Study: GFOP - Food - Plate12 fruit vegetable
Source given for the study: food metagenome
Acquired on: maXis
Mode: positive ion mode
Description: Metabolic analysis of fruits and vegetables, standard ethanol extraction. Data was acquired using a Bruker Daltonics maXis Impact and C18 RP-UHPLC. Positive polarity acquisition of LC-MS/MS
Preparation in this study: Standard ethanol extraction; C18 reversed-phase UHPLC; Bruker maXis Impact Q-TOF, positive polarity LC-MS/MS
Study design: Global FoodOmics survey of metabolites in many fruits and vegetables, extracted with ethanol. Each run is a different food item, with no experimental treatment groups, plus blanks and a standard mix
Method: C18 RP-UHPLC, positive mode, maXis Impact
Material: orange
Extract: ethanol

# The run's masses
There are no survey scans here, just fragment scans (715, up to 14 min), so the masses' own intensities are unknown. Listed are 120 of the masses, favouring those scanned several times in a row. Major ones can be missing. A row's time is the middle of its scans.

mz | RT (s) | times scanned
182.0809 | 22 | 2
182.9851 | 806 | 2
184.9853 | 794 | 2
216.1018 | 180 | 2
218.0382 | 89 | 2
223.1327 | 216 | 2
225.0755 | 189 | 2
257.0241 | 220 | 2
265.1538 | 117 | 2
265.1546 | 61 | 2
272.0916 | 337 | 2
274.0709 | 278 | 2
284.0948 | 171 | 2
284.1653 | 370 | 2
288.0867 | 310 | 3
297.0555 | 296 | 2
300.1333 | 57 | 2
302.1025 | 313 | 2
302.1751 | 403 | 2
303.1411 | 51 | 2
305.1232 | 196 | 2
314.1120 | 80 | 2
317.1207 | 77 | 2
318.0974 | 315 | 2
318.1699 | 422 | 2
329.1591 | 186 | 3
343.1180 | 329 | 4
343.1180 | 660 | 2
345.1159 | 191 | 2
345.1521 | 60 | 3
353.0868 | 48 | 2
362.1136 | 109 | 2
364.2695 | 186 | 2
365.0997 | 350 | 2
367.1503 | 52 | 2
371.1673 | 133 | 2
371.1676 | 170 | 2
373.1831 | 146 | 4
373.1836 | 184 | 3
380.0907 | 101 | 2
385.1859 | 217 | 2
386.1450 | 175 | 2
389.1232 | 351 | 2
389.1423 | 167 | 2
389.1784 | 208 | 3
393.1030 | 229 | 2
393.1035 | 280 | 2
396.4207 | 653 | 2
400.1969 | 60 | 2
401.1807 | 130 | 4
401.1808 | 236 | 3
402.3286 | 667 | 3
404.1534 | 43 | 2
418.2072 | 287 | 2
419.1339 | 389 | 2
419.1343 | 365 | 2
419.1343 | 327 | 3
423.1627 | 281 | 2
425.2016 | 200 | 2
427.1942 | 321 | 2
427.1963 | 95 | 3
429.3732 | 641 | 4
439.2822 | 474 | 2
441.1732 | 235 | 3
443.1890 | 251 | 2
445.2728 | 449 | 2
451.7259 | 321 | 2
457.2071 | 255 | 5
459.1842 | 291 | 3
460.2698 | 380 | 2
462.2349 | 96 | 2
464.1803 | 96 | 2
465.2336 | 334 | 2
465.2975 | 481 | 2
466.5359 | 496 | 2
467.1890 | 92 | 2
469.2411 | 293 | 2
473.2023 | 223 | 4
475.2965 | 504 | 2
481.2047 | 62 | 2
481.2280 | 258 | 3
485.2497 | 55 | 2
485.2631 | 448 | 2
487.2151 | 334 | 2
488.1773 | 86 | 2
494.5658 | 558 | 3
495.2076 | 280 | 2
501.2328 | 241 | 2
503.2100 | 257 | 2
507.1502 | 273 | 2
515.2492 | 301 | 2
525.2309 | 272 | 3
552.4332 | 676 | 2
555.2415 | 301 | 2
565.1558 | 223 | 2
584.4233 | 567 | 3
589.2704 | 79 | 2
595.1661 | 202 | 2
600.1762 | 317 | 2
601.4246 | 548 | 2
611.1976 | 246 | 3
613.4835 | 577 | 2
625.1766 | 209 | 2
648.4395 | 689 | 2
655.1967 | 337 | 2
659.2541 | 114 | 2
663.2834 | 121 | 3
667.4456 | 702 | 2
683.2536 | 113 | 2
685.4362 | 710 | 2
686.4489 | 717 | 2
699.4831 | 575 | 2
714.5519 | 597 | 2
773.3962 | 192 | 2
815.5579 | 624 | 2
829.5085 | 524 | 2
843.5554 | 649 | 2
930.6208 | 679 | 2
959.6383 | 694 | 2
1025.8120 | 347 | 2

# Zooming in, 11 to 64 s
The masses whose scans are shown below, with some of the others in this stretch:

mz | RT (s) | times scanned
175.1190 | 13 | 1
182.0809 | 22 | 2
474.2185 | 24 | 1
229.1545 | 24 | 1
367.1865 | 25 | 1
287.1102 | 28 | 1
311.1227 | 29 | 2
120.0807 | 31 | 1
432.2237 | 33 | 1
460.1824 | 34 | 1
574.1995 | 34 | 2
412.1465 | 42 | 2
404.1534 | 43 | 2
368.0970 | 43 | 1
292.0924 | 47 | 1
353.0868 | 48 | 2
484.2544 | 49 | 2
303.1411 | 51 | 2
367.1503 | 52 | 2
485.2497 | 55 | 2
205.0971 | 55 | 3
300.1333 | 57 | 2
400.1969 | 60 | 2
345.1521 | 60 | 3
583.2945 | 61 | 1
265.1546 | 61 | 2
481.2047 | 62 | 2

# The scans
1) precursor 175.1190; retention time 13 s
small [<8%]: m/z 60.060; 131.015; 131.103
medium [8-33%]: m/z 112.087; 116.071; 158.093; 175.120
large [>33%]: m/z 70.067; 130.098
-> Neutral formula C6H14N4O2 ([M+H]+); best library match Arginine, SMILES N=C(N)NCCCC(N)C(=O)O. Compound class: Organic acids and derivatives / Carboxylic acids and derivatives.
Peak formulas, by exact mass:
  m/z 175.120 precursor
  m/z 158.093 C6H12N3O2+
  m/z 130.098 C5H12N3O+
  m/z 116.071 C5H10NO2+ (piece *CCCC(N)C(=O)O)
  m/z 112.087 C5H10N3+

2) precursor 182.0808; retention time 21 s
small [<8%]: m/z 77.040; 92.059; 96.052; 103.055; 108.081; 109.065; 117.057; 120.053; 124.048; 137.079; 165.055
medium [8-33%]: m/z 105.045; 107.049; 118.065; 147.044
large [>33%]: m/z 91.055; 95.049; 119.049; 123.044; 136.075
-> Putatively Tyrosine (C9H11NO3, [M+H]+): NC(Cc1ccc(O)cc1)C(=O)O. Compound class: Carboxylic acids and derivatives.
Peak formulas, by exact mass:
  m/z 165.055 C9H9O3+
  m/z 147.044 C9H7O2+
  m/z 136.075 C8H10NO+ tyrosine immonium
  m/z 123.044 C7H7O2+
  m/z 119.049 C8H7O+
  m/z 118.065 C8H8N+
  m/z 109.065 C7H9O+ (piece *Cc1ccc(O)cc1)
  m/z 107.049 C7H7O+ hydroxybenzyl
  m/z 103.055 C8H7+
  m/z 95.049 C6H7O+ (piece *c1ccc(O)cc1)
  m/z 91.055 C7H7+ benzyl/tropylium

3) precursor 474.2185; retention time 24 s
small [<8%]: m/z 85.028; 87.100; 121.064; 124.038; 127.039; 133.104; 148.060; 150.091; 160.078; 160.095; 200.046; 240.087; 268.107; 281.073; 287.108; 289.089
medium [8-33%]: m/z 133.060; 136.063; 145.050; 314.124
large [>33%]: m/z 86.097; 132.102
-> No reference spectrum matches. No formula scored well. Low-mass fragments fit 127.039 C6H7O3+, 86.097 C5H12N+.

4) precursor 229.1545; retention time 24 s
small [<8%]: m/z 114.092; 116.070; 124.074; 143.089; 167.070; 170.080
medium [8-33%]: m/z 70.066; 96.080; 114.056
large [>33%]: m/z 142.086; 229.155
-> The ion is C11H21N2O3+. A better scan would help confirm this. Confidence 0.97.
Peak formulas, by exact mass:
  m/z 229.155 precursor
  m/z 142.086 C7H12NO2+
  m/z 116.070 C5H10NO2+
  m/z 96.080 C6H10N+

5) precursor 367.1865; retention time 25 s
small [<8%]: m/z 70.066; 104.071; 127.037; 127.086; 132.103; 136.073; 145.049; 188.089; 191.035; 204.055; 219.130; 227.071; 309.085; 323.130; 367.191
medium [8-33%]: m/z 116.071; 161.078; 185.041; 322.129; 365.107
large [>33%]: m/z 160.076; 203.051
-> Ion C18H27N2O6+, likely [M+H]+ of C18H26N2O6; structure open. Confidence 0.92.
Candidates for C18H26N2O6 [M+H]+, with the chance of each:
  CN(C)CCc1c[nH]c2ccc(OC3OC(CO)C(O)C(O)C3O)cc12, p=0.50
  CN(C)CCc1c[nH]c2cc(OC3OC(CO)C(O)C(O)C3O)ccc12, p=0.18
  CN(C)CCc1c[nH]c2cccc(OC3(CO)OC(CO)C(O)C3O)c12, p=0.04
  other, p=0.28
Peak formulas, by exact mass:
  m/z 322.129 C16H20NO6+
  m/z 160.076 C10H10NO+
  m/z 116.071 C5H10NO2+

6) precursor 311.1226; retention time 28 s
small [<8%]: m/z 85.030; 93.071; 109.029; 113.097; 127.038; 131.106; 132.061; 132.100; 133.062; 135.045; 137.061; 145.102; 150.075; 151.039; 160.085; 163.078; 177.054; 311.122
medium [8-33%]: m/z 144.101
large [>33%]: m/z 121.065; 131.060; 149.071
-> Ion formula probably C14H19N2O6+. Confidence 0.57.
Peak formulas, by exact mass:
  m/z 311.122 precursor
  m/z 149.071 C8H9N2O+
  m/z 144.101 C7H14NO2+
  m/z 131.060 C8H7N2+
  m/z 121.065 C8H9O+
  m/z 113.097 C7H13O+
  m/z 109.029 C6H5O2+

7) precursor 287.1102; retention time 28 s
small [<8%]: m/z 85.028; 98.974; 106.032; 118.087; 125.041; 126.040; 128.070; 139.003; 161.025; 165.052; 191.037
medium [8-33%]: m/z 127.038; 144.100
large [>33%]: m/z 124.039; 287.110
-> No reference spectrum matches. No formula scored well. Low-mass fragments fit 118.087 C5H12NO2+.

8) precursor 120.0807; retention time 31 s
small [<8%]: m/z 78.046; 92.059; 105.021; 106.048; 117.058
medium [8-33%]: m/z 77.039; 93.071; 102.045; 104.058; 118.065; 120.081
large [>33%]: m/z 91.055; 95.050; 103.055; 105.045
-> The ion is C8H10N+. Possibly formed in the source. Confidence 0.97.
Peak formulas, by exact mass:
  m/z 120.081 precursor
  m/z 103.055 C8H7+
  m/z 91.055 C7H7+
  m/z 77.039 C6H5+

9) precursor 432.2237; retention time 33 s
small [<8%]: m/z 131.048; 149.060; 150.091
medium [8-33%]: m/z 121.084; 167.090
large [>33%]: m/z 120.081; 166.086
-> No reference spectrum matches. No formula scored well. Low-mass fragments fit 120.081 C8H10N+.

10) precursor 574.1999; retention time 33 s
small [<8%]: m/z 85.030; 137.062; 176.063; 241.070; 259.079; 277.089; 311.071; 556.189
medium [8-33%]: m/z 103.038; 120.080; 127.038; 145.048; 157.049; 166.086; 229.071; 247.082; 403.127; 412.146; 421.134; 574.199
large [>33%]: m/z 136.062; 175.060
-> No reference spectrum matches. No formula scored well. Low-mass fragments fit 136.062 C5H6N5+, 120.080 C8H10N+, 103.038 C4H7O3+.

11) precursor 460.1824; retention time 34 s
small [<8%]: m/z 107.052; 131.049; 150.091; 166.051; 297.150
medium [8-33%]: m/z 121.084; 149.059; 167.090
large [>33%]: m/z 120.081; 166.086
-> Ion C20H30NO11+, likely [M+H]+ of C20H29NO11; structure open. Confidence 0.98. Class: Carboxylic acids and derivatives.
Peak formulas, by exact mass:
  m/z 166.086 C9H12NO2+
  m/z 149.059 C9H9O2+
  m/z 131.049 C9H7O+
  m/z 120.081 C8H10N+

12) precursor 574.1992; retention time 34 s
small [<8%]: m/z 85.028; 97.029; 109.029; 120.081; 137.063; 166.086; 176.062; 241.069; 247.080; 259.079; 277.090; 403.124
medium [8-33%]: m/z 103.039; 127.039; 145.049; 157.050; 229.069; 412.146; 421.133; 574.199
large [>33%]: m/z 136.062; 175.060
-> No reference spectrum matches. No formula scored well. Mass differences fit C6H10O5 to 412.146. Low-mass fragments fit 157.050 C7H9O4+, 136.062 C5H6N5+, 127.039 C6H7O3+, 120.081 C8H10N+, 103.039 C4H7O3+, 85.028 C4H5O2+.

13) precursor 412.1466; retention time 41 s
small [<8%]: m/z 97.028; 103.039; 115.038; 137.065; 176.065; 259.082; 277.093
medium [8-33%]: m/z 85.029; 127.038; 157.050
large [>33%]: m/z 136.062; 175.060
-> Ion formula probably C16H22N5O8+. Confidence 0.59.
Peak formulas, by exact mass:
  m/z 136.062 C5H6N5+
  m/z 127.038 C6H7O3+
  m/z 85.029 C4H5O2+

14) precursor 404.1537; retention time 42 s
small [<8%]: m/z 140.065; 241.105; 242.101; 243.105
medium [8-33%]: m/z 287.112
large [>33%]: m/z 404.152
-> Ion C15H27NNaO10+, likely [M+Na]+ of C15H27NO10; structure open. A better scan would help confirm this. Confidence 0.72.
Candidates for C15H27NO10 [M+Na]+, with the chance of each:
  CC(C)(COC1OC(CO)C(O)C(O)C1O)C(O)C(=O)NCCC(=O)O, p=0.14
  other, p=0.86
Peak formulas, by exact mass:
  m/z 404.152 precursor
  m/z 287.112 C13H19O7+
  m/z 241.105 C10H18NaO5+

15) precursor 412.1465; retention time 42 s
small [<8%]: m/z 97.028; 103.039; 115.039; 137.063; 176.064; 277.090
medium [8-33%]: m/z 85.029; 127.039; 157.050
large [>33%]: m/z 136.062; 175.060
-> Ion formula probably C16H22N5O8+. Confidence 0.59.
Peak formulas, by exact mass:
  m/z 175.060 C7H11O5+
  m/z 157.050 C7H9O4+
  m/z 136.062 C5H6N5+
  m/z 127.039 C6H7O3+
  m/z 103.039 C4H7O3+
  m/z 85.029 C4H5O2+

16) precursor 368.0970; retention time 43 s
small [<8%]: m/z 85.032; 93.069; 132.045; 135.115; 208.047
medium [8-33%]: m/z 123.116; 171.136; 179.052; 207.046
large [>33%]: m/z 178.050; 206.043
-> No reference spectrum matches. No formula scored well. Mass differences fit C6H10O5 to 206.043. Low-mass fragments fit 93.069 C7H9+.

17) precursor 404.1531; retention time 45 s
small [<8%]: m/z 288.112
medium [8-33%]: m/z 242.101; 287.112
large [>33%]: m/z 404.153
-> Ion formula probably C15H27NNaO10+. Confidence 0.69.
Peak formulas, by exact mass:
  m/z 404.153 precursor
  m/z 287.112 C13H19O7+
  m/z 242.101 C9H17NNaO5+

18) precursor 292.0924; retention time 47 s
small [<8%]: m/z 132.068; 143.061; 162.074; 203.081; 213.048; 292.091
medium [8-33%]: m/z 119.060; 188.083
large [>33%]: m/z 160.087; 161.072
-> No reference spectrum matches. Tentative formulas, best first: C13H14N3O5+, score 0.87. If right, neutral C13H13N3O5, [M+H]+. Assuming C13H14N3O5+: assigned ions: 203.081 C11H11N2O2+, 188.083 C10H10N3O+, 161.072 C9H9N2O+, 160.087 C9H10N3+, 143.061 C9H7N2+, 119.060 C7H7N2+.

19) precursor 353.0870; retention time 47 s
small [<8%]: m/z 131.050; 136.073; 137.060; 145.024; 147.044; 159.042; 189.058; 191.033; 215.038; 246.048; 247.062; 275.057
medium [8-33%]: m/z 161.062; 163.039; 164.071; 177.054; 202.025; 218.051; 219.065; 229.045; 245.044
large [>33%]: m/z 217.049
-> Ion C16H17O9+, likely [M+H]+ of C16H16O9; structure open. Confidence 0.93.
Peak formulas, by exact mass:
  m/z 245.044 C13H9O5+
  m/z 219.065 C12H11O4+
  m/z 217.049 C12H9O4+
  m/z 202.025 C11H6O4+•
  m/z 191.033 C10H7O4+
  m/z 177.054 C10H9O3+
  m/z 163.039 C9H7O3+
  m/z 147.044 C9H7O2+
  m/z 137.060 C8H9O2+

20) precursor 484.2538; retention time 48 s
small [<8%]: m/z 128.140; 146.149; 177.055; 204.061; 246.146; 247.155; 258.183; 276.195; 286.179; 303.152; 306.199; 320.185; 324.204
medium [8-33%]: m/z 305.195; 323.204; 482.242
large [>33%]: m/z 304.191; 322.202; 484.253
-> Ion C24H38NO9+, likely [M+H]+ of C24H37NO9; structure open. Confidence 0.90.
Peak formulas, by exact mass:
  m/z 484.253 precursor
  m/z 322.202 C18H28NO4+
  m/z 320.185 C18H26NO4+
  m/z 304.191 C18H26NO3+

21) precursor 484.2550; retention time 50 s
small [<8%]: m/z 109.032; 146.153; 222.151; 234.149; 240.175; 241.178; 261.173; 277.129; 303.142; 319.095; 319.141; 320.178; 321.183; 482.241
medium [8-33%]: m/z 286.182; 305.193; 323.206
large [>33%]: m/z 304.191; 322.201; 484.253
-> Ion C24H38NO9+, likely [M+H]+ of C24H37NO9; structure open. Confidence 0.89.
Peak formulas, by exact mass:
  m/z 484.253 precursor
  m/z 322.201 C18H28NO4+
  m/z 304.191 C18H26NO3+
  m/z 277.129 C12H21O7+
  m/z 240.175 C17H22N+

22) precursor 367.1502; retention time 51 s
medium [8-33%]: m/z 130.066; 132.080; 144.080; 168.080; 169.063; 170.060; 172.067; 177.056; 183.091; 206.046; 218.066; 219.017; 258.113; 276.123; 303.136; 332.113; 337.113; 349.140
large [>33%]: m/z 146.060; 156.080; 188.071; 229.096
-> [M+H]+ of C17H22N2O7; best candidate, uncertain: 1-beta-D-Glucopyranosyl-L-tryptophan, NC(Cc1cn(C2OC(CO)C(O)C(O)C2O)c2ccccc12)C(=O)O. Confidence 0.68. Class: Nucleoside and nucleotide analogues.
Candidates for C17H22N2O7 [M+H]+, with the chance of each:
  1-beta-D-Glucopyranosyl-L-tryptophan, NC(Cc1cn(C2OC(CO)C(O)C(O)C2O)c2ccccc12)C(=O)O, p=0.68
  Tryptophan 2-C-mannoside, NC(Cc1c(C2OC(CO)C(O)C(O)C2O)[nH]c2ccccc12)C(=O)O, p=0.09
  other, p=0.23
Peak formulas, by exact mass:
  m/z 349.140 C17H21N2O6+
  m/z 332.113 C17H18NO6+
  m/z 276.123 C15H18NO4+
  m/z 258.113 C15H16NO3+
  m/z 218.066 C8H12NO6+
  m/z 188.071 C11H10NO2+
  m/z 183.091 C12H11N2+
  m/z 170.060 C11H8NO+
  m/z 168.080 C12H10N+
  m/z 156.080 C11H10N+
  m/z 146.060 C9H8NO+
  m/z 144.080 C10H10N+
  m/z 132.080 C9H10N+

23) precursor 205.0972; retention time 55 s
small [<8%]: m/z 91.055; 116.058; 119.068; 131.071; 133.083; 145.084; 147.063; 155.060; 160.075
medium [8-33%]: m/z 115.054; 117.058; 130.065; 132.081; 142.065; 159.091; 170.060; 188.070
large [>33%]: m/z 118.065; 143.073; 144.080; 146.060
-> Level 2: Tryptophan | C11H12N2O2 | [M+H]+ | NC(Cc1c[nH]c2ccccc12)C(=O)O Regioisomers cannot be ruled out by MS2. Belongs to Indoles and derivatives.
Peak formulas, by exact mass:
  m/z 188.070 C11H10NO2+
  m/z 170.060 C11H8NO+
  m/z 159.091 C10H11N2+ tryptophan immonium
  m/z 146.060 C9H8NO+
  m/z 144.080 C10H10N+
  m/z 143.073 C10H9N+•
  m/z 142.065 C10H8N+
  m/z 132.081 C9H10N+ (piece *Cc1c[nH]c2ccccc12)
  m/z 130.065 C9H8N+ indolylmethyl (quinolinium)
  m/z 118.065 C8H8N+ (piece *c1c[nH]c2ccccc12)
  m/z 115.054 C9H7+
  m/z 91.055 C7H7+

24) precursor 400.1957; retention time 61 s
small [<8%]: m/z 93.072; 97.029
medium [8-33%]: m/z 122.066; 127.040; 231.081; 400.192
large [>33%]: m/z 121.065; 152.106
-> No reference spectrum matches. No formula scored well. Low-mass fragments fit 121.065 C8H9O+, 97.029 C5H5O2+.

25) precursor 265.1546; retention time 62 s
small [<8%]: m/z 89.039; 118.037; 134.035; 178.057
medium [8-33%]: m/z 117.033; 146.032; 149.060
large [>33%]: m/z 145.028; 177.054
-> Feruloylputrescine, C14H20N2O3, [M+H]+, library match (level 2). SMILES COc1cc(C=CC(=O)NCCCCN)ccc1O Regioisomers cannot be ruled out by MS2. Class: Phenylpropanoids and polyketides > Cinnamic acids and derivatives.
Peak formulas, by exact mass:
  m/z 177.054 C10H9O3+ feruloyl acylium
  m/z 149.060 C9H9O2+ (piece *C=Cc1ccc(O)c(OC)c1)
  m/z 145.028 C9H5O2+
  m/z 117.033 C8H5O+
  m/z 89.039 C7H5+

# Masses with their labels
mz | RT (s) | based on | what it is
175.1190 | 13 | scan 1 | putatively Arginine, C6H14N4O2 [M+H]+
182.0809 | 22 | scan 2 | putatively Tyrosine, C9H11NO3 [M+H]+
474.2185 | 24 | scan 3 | unknown
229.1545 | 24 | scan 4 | probably C11H21N2O3+
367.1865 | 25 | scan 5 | probably C18H26N2O6 [M+H]+
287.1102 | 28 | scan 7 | unknown
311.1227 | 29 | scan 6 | tentatively C14H19N2O6+
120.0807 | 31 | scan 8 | probably C8H10N+
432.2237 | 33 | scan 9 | unknown
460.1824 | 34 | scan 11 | probably C20H29NO11 [M+H]+
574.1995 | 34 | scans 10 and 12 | unknown
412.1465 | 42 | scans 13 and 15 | tentatively C16H22N5O8+
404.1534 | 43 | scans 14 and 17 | probably C15H27NO10 [M+Na]+
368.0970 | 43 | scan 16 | unknown
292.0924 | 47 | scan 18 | unknown
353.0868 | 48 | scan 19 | probably C16H16O9 [M+H]+
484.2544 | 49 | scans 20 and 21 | probably C24H37NO9 [M+H]+
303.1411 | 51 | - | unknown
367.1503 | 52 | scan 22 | tentatively 1-beta-D-Glucopyranosyl-L-tryptophan, C17H22N2O7 [M+H]+
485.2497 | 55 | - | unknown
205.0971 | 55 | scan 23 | putatively Tryptophan, C11H12N2O2 [M+H]+
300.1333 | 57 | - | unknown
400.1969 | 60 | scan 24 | unknown
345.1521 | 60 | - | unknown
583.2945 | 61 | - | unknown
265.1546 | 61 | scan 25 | putatively Feruloylputrescine, C14H20N2O3 [M+H]+
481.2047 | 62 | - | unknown